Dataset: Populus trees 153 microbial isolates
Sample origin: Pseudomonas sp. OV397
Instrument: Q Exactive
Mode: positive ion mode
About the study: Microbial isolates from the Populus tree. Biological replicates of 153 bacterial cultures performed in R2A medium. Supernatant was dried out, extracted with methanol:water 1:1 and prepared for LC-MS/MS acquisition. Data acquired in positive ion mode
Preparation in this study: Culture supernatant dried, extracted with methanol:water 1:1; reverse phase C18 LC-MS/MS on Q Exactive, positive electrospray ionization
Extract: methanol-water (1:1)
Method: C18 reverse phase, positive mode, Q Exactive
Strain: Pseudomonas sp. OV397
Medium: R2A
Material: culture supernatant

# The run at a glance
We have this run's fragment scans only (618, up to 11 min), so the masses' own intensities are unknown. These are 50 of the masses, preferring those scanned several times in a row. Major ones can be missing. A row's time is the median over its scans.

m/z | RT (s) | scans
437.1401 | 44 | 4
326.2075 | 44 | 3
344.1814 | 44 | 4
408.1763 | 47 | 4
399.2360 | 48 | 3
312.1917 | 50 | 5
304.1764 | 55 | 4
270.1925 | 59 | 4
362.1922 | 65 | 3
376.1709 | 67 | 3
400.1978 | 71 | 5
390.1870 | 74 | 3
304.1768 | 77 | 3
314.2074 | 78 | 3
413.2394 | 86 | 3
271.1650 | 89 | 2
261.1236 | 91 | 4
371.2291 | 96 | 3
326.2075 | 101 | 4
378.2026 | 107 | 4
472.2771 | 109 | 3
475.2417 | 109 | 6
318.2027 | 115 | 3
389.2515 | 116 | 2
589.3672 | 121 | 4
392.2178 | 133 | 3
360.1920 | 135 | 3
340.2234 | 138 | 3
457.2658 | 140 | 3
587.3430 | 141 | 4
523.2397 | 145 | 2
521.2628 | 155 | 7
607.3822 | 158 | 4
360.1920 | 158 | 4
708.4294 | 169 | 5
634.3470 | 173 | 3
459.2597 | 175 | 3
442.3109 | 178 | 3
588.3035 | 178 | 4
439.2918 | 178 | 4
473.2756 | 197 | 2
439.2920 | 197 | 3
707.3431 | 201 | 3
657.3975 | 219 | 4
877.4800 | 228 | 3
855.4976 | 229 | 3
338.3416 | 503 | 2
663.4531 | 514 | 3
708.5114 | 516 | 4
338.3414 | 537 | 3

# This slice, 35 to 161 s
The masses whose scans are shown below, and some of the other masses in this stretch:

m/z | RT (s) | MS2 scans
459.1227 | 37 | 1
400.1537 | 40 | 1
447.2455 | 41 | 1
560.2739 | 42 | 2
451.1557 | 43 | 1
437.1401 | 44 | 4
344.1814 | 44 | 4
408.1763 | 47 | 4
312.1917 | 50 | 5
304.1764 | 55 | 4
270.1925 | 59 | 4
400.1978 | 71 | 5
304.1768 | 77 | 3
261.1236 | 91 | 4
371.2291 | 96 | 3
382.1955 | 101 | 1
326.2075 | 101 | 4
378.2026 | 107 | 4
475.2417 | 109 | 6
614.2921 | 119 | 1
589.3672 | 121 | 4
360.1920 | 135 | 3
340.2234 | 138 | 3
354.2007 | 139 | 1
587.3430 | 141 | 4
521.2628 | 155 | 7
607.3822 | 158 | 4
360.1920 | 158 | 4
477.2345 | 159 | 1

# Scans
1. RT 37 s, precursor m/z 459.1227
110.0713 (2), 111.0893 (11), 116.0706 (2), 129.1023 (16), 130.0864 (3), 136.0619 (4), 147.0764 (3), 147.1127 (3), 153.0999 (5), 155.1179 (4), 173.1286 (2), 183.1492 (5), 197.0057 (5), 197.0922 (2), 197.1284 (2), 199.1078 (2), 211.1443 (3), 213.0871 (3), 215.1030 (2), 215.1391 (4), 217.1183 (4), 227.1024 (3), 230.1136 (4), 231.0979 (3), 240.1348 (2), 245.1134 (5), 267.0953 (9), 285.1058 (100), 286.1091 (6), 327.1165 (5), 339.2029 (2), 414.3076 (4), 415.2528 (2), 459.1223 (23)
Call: C16H24N2NaO12+; most likely C16H24N2O12 as [M+Na]+. No structure assigned. (p = 0.99).
Candidates for C16H24N2O12 [M+Na]+, with the chance of each: 11% Rhizoferrin, O=C(O)CC(O)(CC(=O)NCCCCNC(=O)CC(O)(CC(=O)O)C(=O)O)C(=O)O; 89% not listed
Fragment ions: 459.1223 C16H24N2NaO12+ precursor; 327.1165 C12H20N2NaO7+; 285.1058 C10H18N2NaO6+; 267.0953 C10H16N2NaO5+; 245.1134 C10H17N2O5+; 217.1183 C9H17N2O4+; 197.0057 C6H6NaO6+; 183.1492 C10H19N2O+; 155.1179 C8H15N2O+; 153.0999 C6H14N2NaO+; 111.0893 C4H12N2Na+

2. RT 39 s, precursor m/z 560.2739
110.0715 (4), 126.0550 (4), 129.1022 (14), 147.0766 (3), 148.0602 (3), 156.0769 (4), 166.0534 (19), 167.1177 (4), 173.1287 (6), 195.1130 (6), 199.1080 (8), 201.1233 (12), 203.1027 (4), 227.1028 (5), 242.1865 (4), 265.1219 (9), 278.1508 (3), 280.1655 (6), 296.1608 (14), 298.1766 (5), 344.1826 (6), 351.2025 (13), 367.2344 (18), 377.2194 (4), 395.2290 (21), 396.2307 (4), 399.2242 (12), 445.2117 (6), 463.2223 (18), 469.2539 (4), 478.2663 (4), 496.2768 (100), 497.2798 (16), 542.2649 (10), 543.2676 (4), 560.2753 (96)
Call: C24H42N5O8S+; most likely C24H41N5O8S as [M+H]+. No structure assigned. (p = 0.98).
Candidates for C24H41N5O8S [M+H]+, with the chance of each: 15% CC(C)C(NC(=O)C(NC(=O)C1CCCN1C(=O)C1CCCN1)C(C)O)C(=O)NC(CCS(C)=O)C(=O)O (in silico); 85% not listed
Fragment ions: 560.2753 C24H42N5O8S+ precursor; 542.2649 C24H40N5O7S+ loss of H2O; 496.2768 C23H38N5O7+ loss of CH4OS; 478.2663 C23H36N5O6+; 463.2223 C19H35N4O7S+ loss of C5H7NO; 445.2117 C19H33N4O6S+; 399.2242 C18H31N4O6+; 395.2290 C19H31N4O5+; 377.2194 C19H29N4O4+; 344.1826 C15H26N3O6+; 298.1766 C14H24N3O4+; 296.1608 C14H22N3O4+; 280.1655 C14H22N3O3+; 242.1865 C12H24N3O2+; 227.1028 C10H15N2O4+; 203.1027 C8H15N2O4+; 201.1233 C9H17N2O3+; 199.1080 C9H15N2O3+; 195.1130 C10H15N2O2+; 173.1287 C8H17N2O2+; 166.0534 C5H12NO3S+; 126.0550 C6H8NO2+

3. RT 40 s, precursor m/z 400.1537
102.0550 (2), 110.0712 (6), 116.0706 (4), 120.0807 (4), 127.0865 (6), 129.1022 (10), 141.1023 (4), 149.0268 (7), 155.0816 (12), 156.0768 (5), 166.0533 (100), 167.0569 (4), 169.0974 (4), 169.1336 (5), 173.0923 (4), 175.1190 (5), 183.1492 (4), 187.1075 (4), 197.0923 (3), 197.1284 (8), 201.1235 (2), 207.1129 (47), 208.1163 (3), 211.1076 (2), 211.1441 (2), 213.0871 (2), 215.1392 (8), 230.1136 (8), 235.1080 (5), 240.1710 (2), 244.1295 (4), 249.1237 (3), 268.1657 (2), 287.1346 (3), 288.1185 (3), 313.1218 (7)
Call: C17H26N3O6S+; most likely C17H25N3O6S as [M+H]+. No structure assigned. (p = 0.99).
Candidates for C17H25N3O6S [M+H]+, with the chance of each: 16% CS(=O)CCC(NC(=O)C(Cc1ccccc1)NC(=O)C(N)CO)C(=O)O (in silico); 84% not listed
Fragment ions: 313.1218 C14H21N2O4S+ loss of C3H5NO2; 235.1080 C12H15N2O3+; 230.1136 C9H16N3O4+; 215.1392 C10H19N2O3+; 207.1129 C11H15N2O2+; 197.1284 C10H17N2O2+; 187.1075 C8H15N2O3+; 173.0923 C7H13N2O3+; 169.1336 C9H17N2O+; 169.0974 C8H13N2O2+; 166.0533 C5H12NO3S+; 156.0768 C6H10N3O2+; 155.0816 C7H11N2O2+; 149.0268 C5H9O3S+; 127.0865 C6H11N2O+; 110.0712 C5H8N3+

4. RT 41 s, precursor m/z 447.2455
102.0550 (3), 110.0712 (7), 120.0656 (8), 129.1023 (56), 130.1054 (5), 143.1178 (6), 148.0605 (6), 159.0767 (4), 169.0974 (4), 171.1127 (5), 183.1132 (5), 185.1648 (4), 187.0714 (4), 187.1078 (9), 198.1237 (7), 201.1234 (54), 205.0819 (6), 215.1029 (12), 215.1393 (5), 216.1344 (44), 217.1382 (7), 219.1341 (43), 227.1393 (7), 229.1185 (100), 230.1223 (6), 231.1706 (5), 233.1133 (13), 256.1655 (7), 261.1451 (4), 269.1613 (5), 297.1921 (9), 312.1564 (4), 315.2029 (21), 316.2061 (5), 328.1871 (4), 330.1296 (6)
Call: C19H35N4O8+; most likely C19H34N4O8 as [M+H]+. No structure assigned. (p = 0.98).
Fragment ions: 330.1296 C13H20N3O7+; 328.1871 C15H26N3O5+; 315.2029 C14H27N4O4+; 312.1564 C14H22N3O5+; 269.1613 C12H21N4O3+; 256.1655 C12H22N3O3+; 233.1133 C9H17N2O5+; 231.1706 C11H23N2O3+; 229.1185 C10H17N2O4+; 227.1393 C11H19N2O3+; 219.1341 C9H19N2O4+; 216.1344 C9H18N3O3+; 215.1393 C10H19N2O3+; 215.1029 C9H15N2O4+; 205.0819 C7H13N2O5+; 201.1234 C9H17N2O3+; 198.1237 C9H16N3O2+; 187.1078 C8H15N2O3+; 183.1132 C9H15N2O2+; 171.1127 C8H15N2O2+; 169.0974 C8H13N2O2+; 159.0767 C6H11N2O3+; 148.0605 C5H10NO4+; 143.1178 C7H15N2O+; 110.0712 C5H8N3+

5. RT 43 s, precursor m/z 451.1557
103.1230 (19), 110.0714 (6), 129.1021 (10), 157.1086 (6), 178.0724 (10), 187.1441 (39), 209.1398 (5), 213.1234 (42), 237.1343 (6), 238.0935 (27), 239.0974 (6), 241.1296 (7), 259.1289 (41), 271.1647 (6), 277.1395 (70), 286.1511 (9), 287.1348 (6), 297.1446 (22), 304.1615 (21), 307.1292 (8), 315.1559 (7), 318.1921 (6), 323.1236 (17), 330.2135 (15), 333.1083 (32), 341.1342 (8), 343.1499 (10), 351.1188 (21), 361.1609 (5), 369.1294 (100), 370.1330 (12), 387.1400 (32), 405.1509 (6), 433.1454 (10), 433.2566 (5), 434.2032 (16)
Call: C17H27N2O12+; most likely C17H26N2O12 as [M+H]+. No structure assigned. (p = 0.99).
Candidates for C17H26N2O12 [M+H]+, with the chance of each: 13% O=C(O)CC(O)(CC(=O)NCCCCCNC(=O)CC(O)(CC(=O)O)C(=O)O)C(=O)O (in silico); 87% not listed
Fragment ions: 433.1454 C17H25N2O11+ loss of H2O; 405.1509 C16H25N2O10+ loss of CH2O2; 387.1400 C16H23N2O9+ loss of CH2O2 + H2O; 369.1294 C16H21N2O8+; 361.1609 C15H25N2O8+ loss of C2H2O4; 351.1188 C16H19N2O7+; 343.1499 C15H23N2O7+; 341.1342 C15H21N2O7+; 333.1083 C16H17N2O6+; 323.1236 C15H19N2O6+; 315.1559 C14H23N2O6+; 307.1292 C15H19N2O5+; 297.1446 C14H21N2O5+; 287.1348 C10H23O9+; 277.1395 C11H21N2O6+; 271.1647 C13H23N2O4+; 259.1289 C11H19N2O5+; 237.1343 C10H21O6+; 213.1234 C10H17N2O3+; 187.1441 C9H19N2O2+; 103.1230 C5H15N2+

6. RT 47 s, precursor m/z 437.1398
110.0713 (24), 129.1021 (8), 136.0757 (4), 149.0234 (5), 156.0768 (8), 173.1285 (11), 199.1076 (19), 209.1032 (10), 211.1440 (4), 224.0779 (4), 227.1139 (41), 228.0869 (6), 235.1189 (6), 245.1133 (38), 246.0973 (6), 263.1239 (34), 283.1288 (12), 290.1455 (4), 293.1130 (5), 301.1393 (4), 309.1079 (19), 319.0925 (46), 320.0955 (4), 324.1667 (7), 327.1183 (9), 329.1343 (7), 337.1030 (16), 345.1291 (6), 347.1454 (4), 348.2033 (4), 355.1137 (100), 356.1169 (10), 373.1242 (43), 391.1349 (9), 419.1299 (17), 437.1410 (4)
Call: C16H25N2O12+; most likely C16H24N2O12 as [M+H]+. No structure assigned. (p = 1.00).
Candidates for C16H24N2O12 [M+H]+, with the chance of each: 27% Rhizoferrin, O=C(O)CC(O)(CC(=O)NCCCCNC(=O)CC(O)(CC(=O)O)C(=O)O)C(=O)O; 8% O=C(CC(O)C(C(=O)O)C(=O)O)NCCCCNC(=O)CC(O)C(C(=O)O)C(=O)O; 65% not listed
Fragment ions: 437.1410 C16H25N2O12+ precursor; 419.1299 C16H23N2O11+ loss of H2O; 391.1349 C15H23N2O10+ loss of CH2O2; 373.1242 C15H21N2O9+ loss of CH2O2 + H2O; 355.1137 C15H19N2O8+; 347.1454 C14H23N2O8+ loss of C2H2O4; 345.1291 C14H21N2O8+ loss of C2H4O4; 337.1030 C15H17N2O7+; 329.1343 C14H21N2O7+; 327.1183 C14H19N2O7+; 319.0925 C15H15N2O6+; 309.1079 C14H17N2O6+; 293.1130 C14H17N2O5+; 283.1288 C13H19N2O5+; 263.1239 C10H19N2O6+; 246.0973 C10H16NO6+; 245.1133 C10H17N2O5+; 228.0869 C10H14NO5+; 199.1076 C9H15N2O3+; 173.1285 C8H17N2O2+; 149.0234 C8H5O3+; 136.0757 C8H10NO+

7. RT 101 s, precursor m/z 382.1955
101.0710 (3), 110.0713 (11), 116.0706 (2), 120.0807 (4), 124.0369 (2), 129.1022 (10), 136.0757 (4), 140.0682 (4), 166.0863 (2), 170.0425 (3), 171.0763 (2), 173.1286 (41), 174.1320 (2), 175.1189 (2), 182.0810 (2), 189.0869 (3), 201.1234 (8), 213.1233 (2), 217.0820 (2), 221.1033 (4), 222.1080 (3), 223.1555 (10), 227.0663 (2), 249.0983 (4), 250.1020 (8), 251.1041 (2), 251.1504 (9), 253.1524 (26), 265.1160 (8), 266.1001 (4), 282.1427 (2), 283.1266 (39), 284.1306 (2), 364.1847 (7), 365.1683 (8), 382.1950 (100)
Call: C16H29N3NaO6+; most likely C16H29N3O6 as [M+Na]+. No structure assigned. (p = 0.99).
Fragment ions: 382.1950 C16H29N3NaO6+ precursor; 365.1683 C16H26N2NaO6+ loss of NH3; 364.1847 C16H27N3NaO5+ loss of H2O; 283.1266 C11H20N2NaO5+ loss of C5H9NO; 282.1427 C11H21N3NaO4+; 266.1001 C11H17NNaO5+; 265.1160 C11H18N2NaO4+; 253.1524 C11H22N2NaO3+; 250.1020 C6H17N3NaO6+; 249.0983 C11H16NNaO4+•; 227.0663 C9H11N2O5+; 222.1080 C7H16N3O5+; 217.0820 C8H13N2O5+; 213.1233 C10H17N2O3+; 201.1234 C9H17N2O3+; 189.0869 C7H13N2O4+; 182.0810 C9H12NO3+; 173.1286 C8H17N2O2+; 171.0763 C7H11N2O3+; 170.0425 C5H9NNaO4+; 166.0863 C9H12NO2+; 140.0682 C5H11NNaO2+; 136.0757 C8H10NO+; 124.0369 C4H7NNaO2+; 116.0706 C5H10NO2+; 110.0713 C5H8N3+; 101.0710 C4H9N2O+

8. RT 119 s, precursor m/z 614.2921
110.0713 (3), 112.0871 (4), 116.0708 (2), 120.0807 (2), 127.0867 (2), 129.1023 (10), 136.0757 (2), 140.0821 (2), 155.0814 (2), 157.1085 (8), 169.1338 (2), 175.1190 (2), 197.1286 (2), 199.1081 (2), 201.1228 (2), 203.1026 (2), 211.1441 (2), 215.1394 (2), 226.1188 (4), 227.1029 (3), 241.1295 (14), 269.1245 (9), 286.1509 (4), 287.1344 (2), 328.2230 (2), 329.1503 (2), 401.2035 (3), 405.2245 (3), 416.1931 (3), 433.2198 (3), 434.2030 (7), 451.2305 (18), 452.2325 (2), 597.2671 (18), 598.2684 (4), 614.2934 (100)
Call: C29H40N7O8+; most likely C29H39N7O8 as [M+H]+. No structure assigned. (p = 0.99). Class: Polypeptides.
Candidates for C29H39N7O8 [M+H]+, with the chance of each: 16% N=C(N)NCCCC(N)C(=O)NC(CCC(=O)O)C(=O)NC(Cc1ccccc1)C(=O)NC(Cc1ccc(O)cc1)C(=O)O (in silico); 84% not listed
Fragment ions: 614.2934 C29H40N7O8+ precursor; 597.2671 C29H37N6O8+ loss of NH3; 451.2305 C20H31N6O6+; 434.2030 C20H28N5O6+; 433.2198 C20H29N6O5+; 416.1931 C20H26N5O5+; 401.2035 C17H29N4O7+; 328.2230 C16H30N3O4+; 287.1344 C11H19N4O5+; 269.1245 C11H17N4O4+; 241.1295 C10H17N4O3+; 227.1029 C10H15N2O4+; 226.1188 C10H16N3O3+; 215.1394 C10H19N2O3+; 211.1441 C11H19N2O2+; 203.1026 C8H15N2O4+; 201.1228 C9H17N2O3+; 199.1081 C9H15N2O3+; 197.1286 C10H17N2O2+; 175.1190 C6H15N4O2+; 169.1338 C9H17N2O+; 157.1085 C6H13N4O+; 155.0814 C7H11N2O2+; 140.0821 C6H10N3O+; 136.0757 C8H10NO+; 127.0867 C6H11N2O+; 116.0708 C5H10NO2+; 112.0871 C5H10N3+; 110.0713 C5H8N3+

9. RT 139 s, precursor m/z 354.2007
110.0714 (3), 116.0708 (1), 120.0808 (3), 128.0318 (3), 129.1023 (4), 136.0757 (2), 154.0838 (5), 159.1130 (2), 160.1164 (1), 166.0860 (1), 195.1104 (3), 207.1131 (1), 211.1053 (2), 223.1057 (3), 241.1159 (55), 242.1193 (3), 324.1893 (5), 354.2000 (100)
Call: C15H29N3NaO5+; most likely C15H29N3O5 as [M+Na]+. No structure assigned. (p = 0.98).
Fragment ions: 354.2000 C15H29N3NaO5+ precursor; 324.1893 C14H27N3NaO4+ loss of CH2O; 241.1159 C9H18N2NaO4+; 223.1057 C9H16N2NaO3+; 195.1104 C8H16N2NaO2+; 159.1130 C7H15N2O2+; 154.0838 C6H13NNaO2+; 128.0318 C3H7NNaO3+; 110.0714 C5H8N3+

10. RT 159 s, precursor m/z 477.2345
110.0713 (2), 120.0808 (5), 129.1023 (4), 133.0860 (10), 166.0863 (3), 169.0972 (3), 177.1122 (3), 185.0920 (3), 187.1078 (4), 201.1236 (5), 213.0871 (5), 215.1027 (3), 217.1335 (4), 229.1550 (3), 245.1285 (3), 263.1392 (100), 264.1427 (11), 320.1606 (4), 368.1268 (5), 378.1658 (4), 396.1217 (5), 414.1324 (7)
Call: C23H33N4O7+; most likely C23H32N4O7 as [M+H]+. No structure assigned. (p = 0.99).
Candidates for C23H32N4O7 [M+H]+, with the chance of each: 7% CC(C)C(N)C(=O)NC(CC(=O)O)C(=O)N1CCCC1C(=O)NC(Cc1ccccc1)C(=O)O (in silico); 3% CC(C)(C)OC(=O)NCC(=O)NCC(=O)N1CCCC1C(=O)NC(Cc1ccccc1)C(=O)O; 90% not listed
Fragment ions: 378.1658 C18H24N3O6+ loss of C5H9NO; 263.1392 C14H19N2O3+; 217.1335 C13H17N2O+; 213.0871 C9H13N2O4+; 201.1236 C9H17N2O3+; 133.0860 C6H13O3+

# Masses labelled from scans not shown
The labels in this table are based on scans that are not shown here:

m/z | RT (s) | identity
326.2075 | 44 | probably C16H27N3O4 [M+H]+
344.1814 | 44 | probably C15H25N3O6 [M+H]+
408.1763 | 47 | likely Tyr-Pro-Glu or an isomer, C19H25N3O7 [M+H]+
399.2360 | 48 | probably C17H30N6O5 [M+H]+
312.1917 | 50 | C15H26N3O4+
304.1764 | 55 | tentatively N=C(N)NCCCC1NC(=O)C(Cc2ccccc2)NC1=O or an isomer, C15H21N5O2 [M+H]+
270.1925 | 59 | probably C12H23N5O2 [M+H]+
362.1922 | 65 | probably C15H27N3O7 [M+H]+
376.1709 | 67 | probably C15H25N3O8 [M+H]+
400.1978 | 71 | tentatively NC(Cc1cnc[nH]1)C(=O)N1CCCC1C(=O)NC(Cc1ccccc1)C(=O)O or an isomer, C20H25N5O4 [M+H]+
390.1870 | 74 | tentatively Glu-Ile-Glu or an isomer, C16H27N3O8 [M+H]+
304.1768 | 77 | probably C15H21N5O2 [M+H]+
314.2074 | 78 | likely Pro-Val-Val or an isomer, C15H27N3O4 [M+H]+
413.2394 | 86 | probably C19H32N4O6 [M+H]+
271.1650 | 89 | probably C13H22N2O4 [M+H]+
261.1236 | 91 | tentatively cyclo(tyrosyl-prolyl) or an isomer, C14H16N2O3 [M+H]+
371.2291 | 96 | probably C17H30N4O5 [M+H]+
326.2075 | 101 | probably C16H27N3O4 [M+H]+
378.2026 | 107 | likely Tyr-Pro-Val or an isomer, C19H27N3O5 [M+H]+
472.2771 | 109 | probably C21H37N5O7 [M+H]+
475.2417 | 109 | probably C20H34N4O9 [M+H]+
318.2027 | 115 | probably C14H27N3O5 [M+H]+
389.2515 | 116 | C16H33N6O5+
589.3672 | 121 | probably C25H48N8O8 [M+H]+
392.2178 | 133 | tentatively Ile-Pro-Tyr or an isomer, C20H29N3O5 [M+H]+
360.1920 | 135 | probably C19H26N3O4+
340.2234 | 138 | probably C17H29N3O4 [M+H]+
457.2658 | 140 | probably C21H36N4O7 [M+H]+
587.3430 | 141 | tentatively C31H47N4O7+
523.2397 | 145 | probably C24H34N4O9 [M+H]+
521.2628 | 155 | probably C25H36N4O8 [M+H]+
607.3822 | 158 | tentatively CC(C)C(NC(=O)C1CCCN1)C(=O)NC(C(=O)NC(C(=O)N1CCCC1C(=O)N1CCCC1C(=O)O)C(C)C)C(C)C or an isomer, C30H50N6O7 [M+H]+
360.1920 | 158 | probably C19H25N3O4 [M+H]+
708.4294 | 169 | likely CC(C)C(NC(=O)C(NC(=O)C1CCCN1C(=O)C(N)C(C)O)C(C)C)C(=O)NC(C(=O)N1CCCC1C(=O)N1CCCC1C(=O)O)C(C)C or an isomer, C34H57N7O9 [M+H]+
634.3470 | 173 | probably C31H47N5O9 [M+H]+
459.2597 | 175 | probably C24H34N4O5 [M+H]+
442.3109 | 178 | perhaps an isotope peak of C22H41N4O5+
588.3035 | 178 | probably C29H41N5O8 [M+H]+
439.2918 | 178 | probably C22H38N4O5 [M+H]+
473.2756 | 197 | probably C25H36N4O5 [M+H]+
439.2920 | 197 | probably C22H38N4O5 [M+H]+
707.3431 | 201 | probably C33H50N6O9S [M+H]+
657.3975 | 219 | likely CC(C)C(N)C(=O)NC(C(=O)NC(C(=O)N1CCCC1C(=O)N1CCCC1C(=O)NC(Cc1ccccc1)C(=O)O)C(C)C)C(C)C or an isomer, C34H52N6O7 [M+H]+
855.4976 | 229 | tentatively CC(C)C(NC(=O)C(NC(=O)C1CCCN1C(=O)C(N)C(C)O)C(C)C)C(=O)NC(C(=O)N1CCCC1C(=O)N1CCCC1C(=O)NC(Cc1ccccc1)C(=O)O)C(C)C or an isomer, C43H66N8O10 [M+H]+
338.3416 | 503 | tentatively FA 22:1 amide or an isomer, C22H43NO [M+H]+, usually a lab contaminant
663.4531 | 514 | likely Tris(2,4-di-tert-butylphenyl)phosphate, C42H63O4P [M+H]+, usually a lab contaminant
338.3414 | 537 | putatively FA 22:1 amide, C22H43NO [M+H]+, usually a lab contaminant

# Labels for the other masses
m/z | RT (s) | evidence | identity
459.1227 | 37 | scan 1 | probably C16H24N2O12 [M+Na]+
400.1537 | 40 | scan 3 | probably C17H25N3O6S [M+H]+
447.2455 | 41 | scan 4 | probably C19H34N4O8 [M+H]+
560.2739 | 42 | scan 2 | probably C24H41N5O8S [M+H]+
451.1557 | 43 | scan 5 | probably C17H26N2O12 [M+H]+
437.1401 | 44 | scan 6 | probably C16H24N2O12 [M+H]+
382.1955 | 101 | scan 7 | probably C16H29N3O6 [M+Na]+
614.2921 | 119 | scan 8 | probably C29H39N7O8 [M+H]+
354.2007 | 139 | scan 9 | probably C15H29N3O5 [M+Na]+
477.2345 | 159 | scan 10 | probably C23H32N4O7 [M+H]+
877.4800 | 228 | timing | probably [M+Na]+ of the molecule that gives 855.4976 (C43H66N8O10)
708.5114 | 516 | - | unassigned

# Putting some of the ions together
- At 229 s, 2 masses probably come from one molecule, tentatively CC(C)C(NC(=O)C(NC(=O)C1CCCN1C(=O)C(N)C(C)O)C(C)C)C(=O)NC(C(=O)N1CCCC1C(=O)N1CCCC1C(=O)NC(Cc1ccccc1)C(=O)O)C(C)C or an isomer (C43H66N8O10): 855.4976 [M+H]+ and 877.4800 [M+Na]+.